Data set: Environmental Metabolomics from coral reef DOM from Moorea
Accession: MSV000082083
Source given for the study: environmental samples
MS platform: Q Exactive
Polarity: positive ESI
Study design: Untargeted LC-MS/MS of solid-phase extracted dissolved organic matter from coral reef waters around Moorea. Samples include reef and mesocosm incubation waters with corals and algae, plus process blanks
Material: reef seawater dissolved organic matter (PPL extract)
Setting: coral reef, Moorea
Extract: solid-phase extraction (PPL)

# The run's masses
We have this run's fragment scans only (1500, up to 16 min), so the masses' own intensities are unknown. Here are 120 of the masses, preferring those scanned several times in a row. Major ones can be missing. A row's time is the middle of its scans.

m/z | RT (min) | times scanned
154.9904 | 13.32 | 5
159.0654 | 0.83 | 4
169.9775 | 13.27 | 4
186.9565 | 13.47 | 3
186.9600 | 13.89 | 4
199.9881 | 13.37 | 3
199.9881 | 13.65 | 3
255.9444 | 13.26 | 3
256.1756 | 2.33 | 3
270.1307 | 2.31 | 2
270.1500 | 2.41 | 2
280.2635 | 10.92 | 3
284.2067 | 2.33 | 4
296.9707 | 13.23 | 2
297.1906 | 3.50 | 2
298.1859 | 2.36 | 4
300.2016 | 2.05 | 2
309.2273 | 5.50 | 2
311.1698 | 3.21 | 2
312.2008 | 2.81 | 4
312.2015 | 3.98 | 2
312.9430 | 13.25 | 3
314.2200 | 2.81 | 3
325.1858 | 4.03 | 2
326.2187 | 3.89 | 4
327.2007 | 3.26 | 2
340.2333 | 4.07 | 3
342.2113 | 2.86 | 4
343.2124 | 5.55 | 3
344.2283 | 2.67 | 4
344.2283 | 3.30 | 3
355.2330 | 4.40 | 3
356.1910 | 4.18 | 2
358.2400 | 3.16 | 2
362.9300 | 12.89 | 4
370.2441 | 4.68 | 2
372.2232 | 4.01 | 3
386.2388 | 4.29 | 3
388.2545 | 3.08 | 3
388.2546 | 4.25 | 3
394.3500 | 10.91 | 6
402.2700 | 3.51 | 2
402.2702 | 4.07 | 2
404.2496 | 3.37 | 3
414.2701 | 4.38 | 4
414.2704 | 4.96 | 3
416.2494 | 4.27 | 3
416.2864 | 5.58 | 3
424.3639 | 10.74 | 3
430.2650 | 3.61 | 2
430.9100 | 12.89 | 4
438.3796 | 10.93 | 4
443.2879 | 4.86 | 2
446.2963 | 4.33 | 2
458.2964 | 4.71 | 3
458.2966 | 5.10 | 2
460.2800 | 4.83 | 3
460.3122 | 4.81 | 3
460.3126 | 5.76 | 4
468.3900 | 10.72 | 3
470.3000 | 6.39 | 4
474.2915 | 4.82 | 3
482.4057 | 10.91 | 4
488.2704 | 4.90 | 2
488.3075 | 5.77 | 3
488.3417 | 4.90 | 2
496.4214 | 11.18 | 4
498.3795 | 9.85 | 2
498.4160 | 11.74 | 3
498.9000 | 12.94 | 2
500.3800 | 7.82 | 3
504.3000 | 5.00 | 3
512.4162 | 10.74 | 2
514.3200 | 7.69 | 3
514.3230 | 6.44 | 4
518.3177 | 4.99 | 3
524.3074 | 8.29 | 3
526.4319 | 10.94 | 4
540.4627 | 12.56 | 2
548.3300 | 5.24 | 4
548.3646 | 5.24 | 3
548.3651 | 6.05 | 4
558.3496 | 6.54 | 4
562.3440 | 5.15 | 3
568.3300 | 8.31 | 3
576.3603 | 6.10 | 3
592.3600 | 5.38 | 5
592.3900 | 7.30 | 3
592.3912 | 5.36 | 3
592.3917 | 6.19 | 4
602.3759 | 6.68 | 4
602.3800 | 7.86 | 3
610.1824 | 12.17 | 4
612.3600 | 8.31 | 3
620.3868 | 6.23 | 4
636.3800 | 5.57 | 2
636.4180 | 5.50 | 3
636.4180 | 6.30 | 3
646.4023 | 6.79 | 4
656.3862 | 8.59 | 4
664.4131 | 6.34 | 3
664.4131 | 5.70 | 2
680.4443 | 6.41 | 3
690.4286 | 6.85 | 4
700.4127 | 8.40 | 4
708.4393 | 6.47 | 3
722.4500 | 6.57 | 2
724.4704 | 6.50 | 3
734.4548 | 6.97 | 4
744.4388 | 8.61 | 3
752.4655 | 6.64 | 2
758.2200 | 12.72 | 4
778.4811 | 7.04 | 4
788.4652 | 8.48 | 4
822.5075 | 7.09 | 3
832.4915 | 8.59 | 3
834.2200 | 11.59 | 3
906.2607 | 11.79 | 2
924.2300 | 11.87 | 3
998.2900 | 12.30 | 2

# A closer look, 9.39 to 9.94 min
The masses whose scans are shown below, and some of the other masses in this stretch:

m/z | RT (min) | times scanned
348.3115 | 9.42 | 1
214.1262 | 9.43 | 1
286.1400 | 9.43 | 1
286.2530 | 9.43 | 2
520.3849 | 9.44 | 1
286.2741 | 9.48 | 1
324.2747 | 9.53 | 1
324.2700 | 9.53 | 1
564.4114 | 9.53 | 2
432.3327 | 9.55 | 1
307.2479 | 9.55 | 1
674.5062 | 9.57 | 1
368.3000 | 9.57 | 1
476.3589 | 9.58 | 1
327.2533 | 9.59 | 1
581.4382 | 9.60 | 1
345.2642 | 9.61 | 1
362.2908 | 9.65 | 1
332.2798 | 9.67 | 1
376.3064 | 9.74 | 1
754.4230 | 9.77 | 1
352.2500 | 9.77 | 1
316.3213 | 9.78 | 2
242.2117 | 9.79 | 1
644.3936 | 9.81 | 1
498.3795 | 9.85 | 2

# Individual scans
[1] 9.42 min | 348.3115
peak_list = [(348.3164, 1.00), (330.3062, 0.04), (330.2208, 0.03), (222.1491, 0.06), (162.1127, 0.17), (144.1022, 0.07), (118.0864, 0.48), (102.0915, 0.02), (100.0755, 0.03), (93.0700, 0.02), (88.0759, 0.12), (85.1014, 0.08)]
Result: Ranked ion formulas (unconfirmed): C19H42NO4+, score 0.73. If C19H42NO4+: fragment formulas: 162.1127 C7H16NO3+, 93.0700 C7H9+, 85.1014 C6H13+.

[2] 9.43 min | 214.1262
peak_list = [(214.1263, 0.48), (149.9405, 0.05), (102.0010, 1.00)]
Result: C11H19NOS, seen as [M+H]+; assigned to Octhilinone, CCCCCCCCn1sccc1=O.
Possible structures for C11H19NOS [M+H]+ (probability):
Octhilinone, CCCCCCCCn1sccc1=O: 0.93
2-octoxy-1,3-thiazole, CCCCCCCCOc1nccs1: 0.03
other: 0.04
Annotated peaks:
102.0010: C3H4NOS+
214.1263: C11H20NOS+ (precursor)

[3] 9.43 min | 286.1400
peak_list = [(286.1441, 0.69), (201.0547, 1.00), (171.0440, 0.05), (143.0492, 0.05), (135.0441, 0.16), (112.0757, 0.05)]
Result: Ranked ion formulas (unconfirmed): C12H20N3O5+, score 0.47.

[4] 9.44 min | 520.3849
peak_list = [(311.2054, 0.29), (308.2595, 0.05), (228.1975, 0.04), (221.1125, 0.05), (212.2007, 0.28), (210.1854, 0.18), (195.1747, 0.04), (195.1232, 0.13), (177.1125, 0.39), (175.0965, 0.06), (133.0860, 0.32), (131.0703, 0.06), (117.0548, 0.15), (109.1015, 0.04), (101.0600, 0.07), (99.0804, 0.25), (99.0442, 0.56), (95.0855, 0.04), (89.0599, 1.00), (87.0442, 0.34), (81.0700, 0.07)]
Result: Tentative composition C27H54NO8+.
Annotated peaks:
81.0700: C6H9+
87.0442: C4H7O2+
95.0855: C7H11+
99.0442: C5H7O2+
99.0804: C6H11O+
101.0600: C5H9O2+
109.1015: C8H13+
117.0548: C5H9O3+
131.0703: C6H11O3+
175.0965: C8H15O4+
195.1232: C8H19O5+
195.1747: C13H23O+
210.1854: C13H24NO+
212.2007: C13H26NO+

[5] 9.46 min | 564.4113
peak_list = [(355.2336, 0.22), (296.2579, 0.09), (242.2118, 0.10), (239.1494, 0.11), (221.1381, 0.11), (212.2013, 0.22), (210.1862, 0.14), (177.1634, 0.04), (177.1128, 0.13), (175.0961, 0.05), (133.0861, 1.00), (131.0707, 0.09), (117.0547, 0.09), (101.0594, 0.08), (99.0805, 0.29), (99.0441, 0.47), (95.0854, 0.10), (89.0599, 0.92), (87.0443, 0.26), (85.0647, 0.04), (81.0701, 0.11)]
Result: The ion is C29H58NO9+.
Annotated peaks:
81.0701: C6H9+
85.0647: C5H9O+
87.0443: C4H7O2+
89.0599: C4H9O2+
95.0854: C7H11+
99.0441: C5H7O2+
99.0805: C6H11O+
101.0594: C5H9O2+
117.0547: C5H9O3+
131.0707: C6H11O3+
175.0961: C8H15O4+
177.1634: C13H21+
210.1862: C13H24NO+
212.2013: C13H26NO+
221.1381: C10H21O5+
239.1494: C10H23O6+
242.2118: C14H28NO2+
296.2579: C18H34NO2+
355.2336: C16H35O8+

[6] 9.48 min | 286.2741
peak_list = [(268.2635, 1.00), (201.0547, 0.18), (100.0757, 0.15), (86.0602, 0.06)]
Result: Likely formula C17H35NO2 ([M+H]+, ion C17H36NO2+).
Annotated peaks:
86.0602: C4H8NO+
100.0757: C5H10NO+
268.2635: C17H34NO+ loss of H2O

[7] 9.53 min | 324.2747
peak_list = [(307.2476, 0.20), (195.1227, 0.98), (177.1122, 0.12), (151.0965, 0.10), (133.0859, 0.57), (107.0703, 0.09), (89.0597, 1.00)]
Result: Precursor loses NH3 to 307.2476. Low-mass fragments fit 151.0965 C6H15O4+, 107.0703 C4H11O3+, 89.0597 C4H9O2+. Possible markers: 89.0597 (polyethylene glycol unit).

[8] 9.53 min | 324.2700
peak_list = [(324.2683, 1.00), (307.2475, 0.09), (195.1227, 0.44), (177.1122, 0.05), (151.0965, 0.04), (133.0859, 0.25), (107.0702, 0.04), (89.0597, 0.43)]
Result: Low-mass fragments fit 107.0702 C4H11O3+, 89.0597 C4H9O2+. Possible markers: 89.0597 (polyethylene glycol unit).

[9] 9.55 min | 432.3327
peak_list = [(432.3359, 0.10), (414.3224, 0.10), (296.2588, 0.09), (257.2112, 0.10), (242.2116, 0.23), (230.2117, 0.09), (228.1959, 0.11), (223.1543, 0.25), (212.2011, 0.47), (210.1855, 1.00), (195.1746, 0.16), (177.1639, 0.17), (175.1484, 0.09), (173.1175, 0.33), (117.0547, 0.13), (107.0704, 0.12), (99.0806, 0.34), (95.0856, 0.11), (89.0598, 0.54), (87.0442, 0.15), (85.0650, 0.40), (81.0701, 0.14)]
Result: Tentative composition C23H46NO6+.
Annotated peaks:
81.0701: C6H9+
85.0650: C5H9O+
87.0442: C4H7O2+
95.0856: C7H11+
99.0806: C6H11O+
107.0704: C4H11O3+
117.0547: C5H9O3+
173.1175: C9H17O3+
175.1484: C13H19+
177.1639: C13H21+
195.1746: C13H23O+
210.1855: C13H24NO+
212.2011: C13H26NO+
223.1543: C10H23O5+
228.1959: C13H26NO2+
230.2117: C13H28NO2+
242.2116: C14H28NO2+
257.2112: C15H29O3+
296.2588: C18H34NO2+
414.3224: C23H44NO5+ loss of H2O
432.3359: C23H46NO6+ (precursor)

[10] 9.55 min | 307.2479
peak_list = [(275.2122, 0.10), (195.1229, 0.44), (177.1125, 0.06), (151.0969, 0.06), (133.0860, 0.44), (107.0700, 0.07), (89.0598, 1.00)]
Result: The ion is C16H35O5+. Likely class: Organooxygen compounds.
Annotated peaks:
89.0598: C4H9O2+
107.0700: C4H11O3+
151.0969: C6H15O4+
195.1229: C8H19O5+

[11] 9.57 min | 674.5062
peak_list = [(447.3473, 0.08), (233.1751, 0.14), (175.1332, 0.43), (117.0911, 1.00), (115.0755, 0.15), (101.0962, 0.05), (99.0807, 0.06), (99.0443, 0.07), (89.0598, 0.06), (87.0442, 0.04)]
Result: [M+NH4]+ of C33H68O12, probably PPG (11), CC(O)COC(C)COC(C)COC(C)COC(C)COC(C)COC(C)COC(C)COC(C)COC(C)COC(C)CO. Likely class: Organooxygen compounds.
Possible structures for C33H68O12 [M+NH4]+ (probability):
PPG (11), CC(O)COC(C)COC(C)COC(C)COC(C)COC(C)COC(C)COC(C)COC(C)COC(C)COC(C)CO: 0.71
other: 0.29
Annotated peaks:
87.0442: C4H7O2+
89.0598: C4H9O2+ (piece *COC(C)CO)
99.0443: C5H7O2+
99.0807: C6H11O+
101.0962: C6H13O+
115.0755: C6H11O2+
117.0911: C6H13O2+
175.1332: C9H19O3+
233.1751: C12H25O4+

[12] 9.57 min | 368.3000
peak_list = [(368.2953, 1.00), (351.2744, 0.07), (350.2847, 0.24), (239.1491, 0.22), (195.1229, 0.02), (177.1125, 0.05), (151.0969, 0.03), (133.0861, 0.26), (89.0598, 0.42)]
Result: Precursor loses NH3 to 351.2744. Low-mass fragments fit 151.0969 C6H15O4+, 89.0598 C4H9O2+. Possible markers: 89.0598 (polyethylene glycol unit).

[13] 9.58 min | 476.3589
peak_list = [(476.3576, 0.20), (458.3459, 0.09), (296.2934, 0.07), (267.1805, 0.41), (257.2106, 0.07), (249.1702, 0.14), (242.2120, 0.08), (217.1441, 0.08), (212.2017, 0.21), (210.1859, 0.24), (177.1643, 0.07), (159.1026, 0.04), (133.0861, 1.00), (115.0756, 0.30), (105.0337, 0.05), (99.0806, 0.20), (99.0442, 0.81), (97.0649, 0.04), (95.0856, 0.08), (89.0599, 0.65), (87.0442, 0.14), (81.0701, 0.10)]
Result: Level 4: C25H49NO7 | [M+H]+.
Annotated peaks:
81.0701: C6H9+
87.0442: C4H7O2+
95.0856: C7H11+
97.0649: C6H9O+
99.0442: C5H7O2+
99.0806: C6H11O+
105.0337: C7H5O+
115.0756: C6H11O2+
159.1026: C8H15O3+
177.1643: C13H21+
210.1859: C13H24NO+
212.2017: C13H26NO+
217.1441: C11H21O4+
242.2120: C14H28NO2+
249.1702: C12H25O5+
257.2106: C15H29O3+
267.1805: C12H27O6+
476.3576: C25H50NO7+ (precursor)

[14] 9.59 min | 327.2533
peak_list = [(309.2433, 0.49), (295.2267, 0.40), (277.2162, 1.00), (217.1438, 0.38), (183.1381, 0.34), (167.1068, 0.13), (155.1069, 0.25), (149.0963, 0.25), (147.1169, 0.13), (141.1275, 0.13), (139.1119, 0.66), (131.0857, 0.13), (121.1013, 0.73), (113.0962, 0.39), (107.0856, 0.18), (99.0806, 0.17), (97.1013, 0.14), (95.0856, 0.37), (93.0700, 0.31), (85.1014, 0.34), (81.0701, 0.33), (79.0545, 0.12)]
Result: The ion is C19H35O4+. Likely class: Fatty Acyls.
Annotated peaks:
79.0545: C6H7+
81.0701: C6H9+
85.1014: C6H13+
93.0700: C7H9+
95.0856: C7H11+
97.1013: C7H13+
99.0806: C6H11O+
107.0856: C8H11+
113.0962: C7H13O+
121.1013: C9H13+
131.0857: C10H11+
139.1119: C9H15O+
141.1275: C9H17O+
147.1169: C11H15+
149.0963: C10H13O+
155.1069: C9H15O2+
167.1068: C10H15O2+
183.1381: C11H19O2+
217.1438: C11H21O4+
277.2162: C18H29O2+
295.2267: C18H31O3+ loss of CH4O
309.2433: C19H33O3+ loss of H2O

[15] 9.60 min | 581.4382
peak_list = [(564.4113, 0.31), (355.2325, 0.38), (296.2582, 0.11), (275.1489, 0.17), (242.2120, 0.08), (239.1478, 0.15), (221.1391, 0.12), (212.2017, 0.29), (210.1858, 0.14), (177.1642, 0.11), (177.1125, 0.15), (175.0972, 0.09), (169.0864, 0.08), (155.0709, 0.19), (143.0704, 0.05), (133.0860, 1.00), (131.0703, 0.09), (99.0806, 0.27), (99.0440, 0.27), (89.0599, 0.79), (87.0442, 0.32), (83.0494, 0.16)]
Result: The ion is C29H61N2O9+. Another ion of the same compound would help confirm this.
Annotated peaks:
83.0494: C5H7O+
87.0442: C4H7O2+
89.0599: C4H9O2+
99.0440: C5H7O2+
99.0806: C6H11O+
131.0703: C6H11O3+
143.0704: C7H11O3+
155.0709: C8H11O3+
169.0864: C9H13O3+
175.0972: C8H15O4+
177.1642: C13H21+
210.1858: C13H24NO+
212.2017: C13H26NO+
221.1391: C10H21O5+
242.2120: C14H28NO2+
275.1489: C13H23O6+
296.2582: C18H34NO2+
355.2325: C16H35O8+
564.4113: C29H58NO9+ loss of NH3

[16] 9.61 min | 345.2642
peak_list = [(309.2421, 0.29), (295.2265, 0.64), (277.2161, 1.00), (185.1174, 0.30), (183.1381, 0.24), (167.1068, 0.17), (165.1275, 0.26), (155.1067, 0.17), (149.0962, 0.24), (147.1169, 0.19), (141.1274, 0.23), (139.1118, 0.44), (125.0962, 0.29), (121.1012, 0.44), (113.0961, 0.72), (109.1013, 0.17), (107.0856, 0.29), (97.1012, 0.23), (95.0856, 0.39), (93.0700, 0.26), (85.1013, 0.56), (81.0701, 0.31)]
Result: A weak lead: FA 18:1;O3 methyl ester, C19H36O5, [M+H]+.
Annotated peaks:
81.0701: C6H9+
85.1013: C6H13+
93.0700: C7H9+
95.0856: C7H11+
97.1012: C7H13+
107.0856: C8H11+
109.1013: C8H13+
113.0961: C7H13O+
121.1012: C9H13+
125.0962: C8H13O+
139.1118: C9H15O+
141.1274: C9H17O+
147.1169: C11H15+
149.0962: C10H13O+
155.1067: C9H15O2+
165.1275: C11H17O+
167.1068: C10H15O2+
183.1381: C11H19O2+
185.1174: C10H17O3+
277.2161: C18H29O2+
295.2265: C18H31O3+
309.2421: C19H33O3+ loss of 2 H2O

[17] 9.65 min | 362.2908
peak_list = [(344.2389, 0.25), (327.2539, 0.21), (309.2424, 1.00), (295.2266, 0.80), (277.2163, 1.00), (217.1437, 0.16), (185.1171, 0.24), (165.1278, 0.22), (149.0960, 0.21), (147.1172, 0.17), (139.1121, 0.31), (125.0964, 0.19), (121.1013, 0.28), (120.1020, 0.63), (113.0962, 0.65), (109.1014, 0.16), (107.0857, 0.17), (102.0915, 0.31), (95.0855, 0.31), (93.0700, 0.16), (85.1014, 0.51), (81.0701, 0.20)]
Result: Appears at about the same time as scan 16, and the two masses fit one molecule, C19H36O5, as [M+H]+ there and [M+NH4]+ here. The ion is then C19H40NO5+.
Annotated peaks:
81.0701: C6H9+
85.1014: C6H13+
93.0700: C7H9+
95.0855: C7H11+
107.0857: C8H11+
109.1014: C8H13+
113.0962: C7H13O+
121.1013: C9H13+
125.0964: C8H13O+
139.1121: C9H15O+
147.1172: C11H15+
149.0960: C10H13O+
165.1278: C11H17O+
185.1171: C10H17O3+
217.1437: C11H21O4+
277.2163: C18H29O2+
295.2266: C18H31O3+
309.2424: C19H33O3+ loss of 2 H2O + NH3
327.2539: C19H35O4+ loss of H2O + NH3

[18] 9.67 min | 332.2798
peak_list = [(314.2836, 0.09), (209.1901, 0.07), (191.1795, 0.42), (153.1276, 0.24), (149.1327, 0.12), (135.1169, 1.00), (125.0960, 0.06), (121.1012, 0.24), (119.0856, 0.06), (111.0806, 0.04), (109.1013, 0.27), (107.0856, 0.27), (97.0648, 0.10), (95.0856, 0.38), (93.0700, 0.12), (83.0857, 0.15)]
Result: Likely formula C18H34O4 ([M+NH4]+, ion C18H38NO4+).
Possible structures for C18H34O4 [M+NH4]+ (probability):
CC(C)CC(C)(C#CC(C)(CC(C)C)OCCO)OCCO: 0.29
other: 0.71
Annotated peaks:
83.0857: C6H11+
93.0700: C7H9+
95.0856: C7H11+
97.0648: C6H9O+
107.0856: C8H11+
109.1013: C8H13+
111.0806: C7H11O+
119.0856: C9H11+
121.1012: C9H13+
125.0960: C8H13O+
135.1169: C10H15+
149.1327: C11H17+
153.1276: C10H17O+

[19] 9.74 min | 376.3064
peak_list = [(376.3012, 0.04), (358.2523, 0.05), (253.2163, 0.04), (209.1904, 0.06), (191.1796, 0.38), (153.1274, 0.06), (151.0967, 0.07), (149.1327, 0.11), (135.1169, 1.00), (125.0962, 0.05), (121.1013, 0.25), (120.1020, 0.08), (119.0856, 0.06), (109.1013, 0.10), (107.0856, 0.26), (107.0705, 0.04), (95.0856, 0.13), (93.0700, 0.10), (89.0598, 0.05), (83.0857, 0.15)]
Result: Likely formula C20H38O5 ([M+NH4]+, ion C20H42NO5+).
Annotated peaks:
83.0857: C6H11+
93.0700: C7H9+
95.0856: C7H11+
107.0705: C4H11O3+
107.0856: C8H11+
109.1013: C8H13+
119.0856: C9H11+
121.1013: C9H13+
125.0962: C8H13O+
135.1169: C10H15+
149.1327: C11H17+
151.0967: C6H15O4+
153.1274: C10H17O+
191.1796: C14H23+

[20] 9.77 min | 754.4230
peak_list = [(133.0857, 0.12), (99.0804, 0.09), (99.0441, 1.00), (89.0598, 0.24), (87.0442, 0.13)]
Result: Ranked ion formulas (unconfirmed): C35H64NO16+, score 0.80. The first would be C35H60O16 as [M+NH4]+. If C35H64NO16+: peaks explained: 99.0804 C6H11O+, 99.0441 C5H7O2+, 89.0598 C4H9O2+, 87.0442 C4H7O2+.

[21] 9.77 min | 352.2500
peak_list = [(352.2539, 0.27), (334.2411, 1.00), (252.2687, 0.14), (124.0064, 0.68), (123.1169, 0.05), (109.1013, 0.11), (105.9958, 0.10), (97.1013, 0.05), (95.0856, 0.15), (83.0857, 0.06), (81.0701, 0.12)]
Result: Low-mass fragments fit 109.1013 C8H13+, 97.1013 C7H13+, 95.0856 C7H11+, 83.0857 C6H11+, 81.0701 C6H9+.

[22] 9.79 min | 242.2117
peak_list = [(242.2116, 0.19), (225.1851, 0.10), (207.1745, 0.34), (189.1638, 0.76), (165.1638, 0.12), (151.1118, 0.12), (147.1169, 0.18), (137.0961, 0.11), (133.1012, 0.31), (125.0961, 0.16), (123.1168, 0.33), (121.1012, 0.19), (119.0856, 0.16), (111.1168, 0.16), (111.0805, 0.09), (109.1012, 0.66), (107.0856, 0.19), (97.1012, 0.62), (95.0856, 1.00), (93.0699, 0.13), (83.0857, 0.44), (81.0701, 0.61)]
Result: The ion is C14H28NO2+.
Annotated peaks:
81.0701: C6H9+
83.0857: C6H11+
93.0699: C7H9+
95.0856: C7H11+
97.1012: C7H13+
107.0856: C8H11+
109.1012: C8H13+
111.0805: C7H11O+
111.1168: C8H15+
119.0856: C9H11+
121.1012: C9H13+
123.1168: C9H15+
125.0961: C8H13O+
147.1169: C11H15+
165.1638: C12H21+ loss of C2H7NO2
189.1638: C14H21+ loss of 2 H2O + NH3
207.1745: C14H23O+ loss of H2O + NH3
225.1851: C14H25O2+ loss of NH3
242.2116: C14H28NO2+ (precursor)

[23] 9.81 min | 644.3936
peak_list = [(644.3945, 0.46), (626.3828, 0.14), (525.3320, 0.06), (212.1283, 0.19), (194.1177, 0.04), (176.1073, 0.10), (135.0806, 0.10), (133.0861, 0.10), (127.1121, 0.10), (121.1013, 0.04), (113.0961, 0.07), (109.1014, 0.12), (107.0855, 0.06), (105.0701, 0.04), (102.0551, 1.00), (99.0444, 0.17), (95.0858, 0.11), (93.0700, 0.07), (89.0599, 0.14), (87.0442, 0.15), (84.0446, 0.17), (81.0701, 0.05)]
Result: Ranked ion formulas (unconfirmed): C32H58N3O8S+, score 0.17. Precursor loses H2O to 626.3828. Low-mass fragments fit 135.0806 C9H11O+, 127.1121 C8H15O+, 113.0961 C7H13O+, 109.1014 C8H13+, 107.0855 C8H11+, 102.0551 C4H8NO2+, 99.0444 C5H7O2+, 95.0858 C7H11+, 93.0700 C7H9+, 89.0599 C4H9O2+, 87.0442 C4H7O2+, 84.0446 C4H6NO+, 81.0701 C6H9+. Possible markers: 84.0446 (glutamate or glutamine fragment).

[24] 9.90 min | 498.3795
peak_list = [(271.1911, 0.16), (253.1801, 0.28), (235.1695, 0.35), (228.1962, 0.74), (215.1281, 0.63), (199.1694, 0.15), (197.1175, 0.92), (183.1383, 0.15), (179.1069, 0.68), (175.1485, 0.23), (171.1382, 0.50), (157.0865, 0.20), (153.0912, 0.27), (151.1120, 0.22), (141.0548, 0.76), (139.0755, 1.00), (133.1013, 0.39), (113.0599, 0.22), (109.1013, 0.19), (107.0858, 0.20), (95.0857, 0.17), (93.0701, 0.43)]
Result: Tentative composition C28H52NO6+.
Annotated peaks:
93.0701: C7H9+
95.0857: C7H11+
107.0858: C8H11+
109.1013: C8H13+
113.0599: C6H9O2+
139.0755: C8H11O2+
141.0548: C7H9O3+
151.1120: C10H15O+
153.0912: C9H13O2+
157.0865: C8H13O3+
171.1382: C10H19O2+
175.1485: C13H19+
179.1069: C11H15O2+
183.1383: C11H19O2+
197.1175: C11H17O3+
199.1694: C12H23O2+
215.1281: C11H19O4+
228.1962: C13H26NO2+
235.1695: C15H23O2+
253.1801: C15H25O3+
271.1911: C15H27O4+

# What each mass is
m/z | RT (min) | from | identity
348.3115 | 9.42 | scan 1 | not assigned
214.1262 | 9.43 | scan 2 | Octhilinone, C11H19NOS [M+H]+, usually a lab contaminant
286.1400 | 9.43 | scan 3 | not assigned
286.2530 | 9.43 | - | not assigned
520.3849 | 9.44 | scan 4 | tentatively C27H54NO8+
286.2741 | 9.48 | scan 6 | probably C17H35NO2 [M+H]+
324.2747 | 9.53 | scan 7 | not assigned
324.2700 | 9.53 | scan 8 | not assigned
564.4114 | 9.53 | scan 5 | C29H58NO9+
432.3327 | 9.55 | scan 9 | tentatively C23H46NO6+
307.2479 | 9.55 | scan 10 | C16H35O5+
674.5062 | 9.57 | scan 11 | likely PPG (11), C33H68O12 [M+NH4]+, usually a lab contaminant
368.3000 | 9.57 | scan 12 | not assigned
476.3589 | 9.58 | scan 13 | probably C25H49NO7 [M+H]+
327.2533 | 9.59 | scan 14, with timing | probably [M+H-H2O]+ of the molecule that gives 345.2642 (tentatively FA 18:1;O3 methyl ester)
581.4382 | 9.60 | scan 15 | probably C29H61N2O9+
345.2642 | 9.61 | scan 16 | tentatively FA 18:1;O3 methyl ester, C19H36O5 [M+H]+
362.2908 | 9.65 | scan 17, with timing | probably [M+NH4]+ of the molecule that gives 345.2642 (tentatively FA 18:1;O3 methyl ester)
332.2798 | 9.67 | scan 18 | probably C18H34O4 [M+NH4]+
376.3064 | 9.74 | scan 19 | probably C20H38O5 [M+NH4]+
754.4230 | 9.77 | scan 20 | not assigned
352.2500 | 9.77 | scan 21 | not assigned
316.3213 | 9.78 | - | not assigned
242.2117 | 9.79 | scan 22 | C14H28NO2+
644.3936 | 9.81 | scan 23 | not assigned
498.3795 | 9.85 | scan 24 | tentatively C28H52NO6+

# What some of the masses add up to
- At 9.61 min, 3 masses probably come from one molecule, tentatively FA 18:1;O3 methyl ester (C19H36O5): 345.2642 [M+H]+, 362.2908 [M+NH4]+ and 327.2533 [M+H-H2O]+.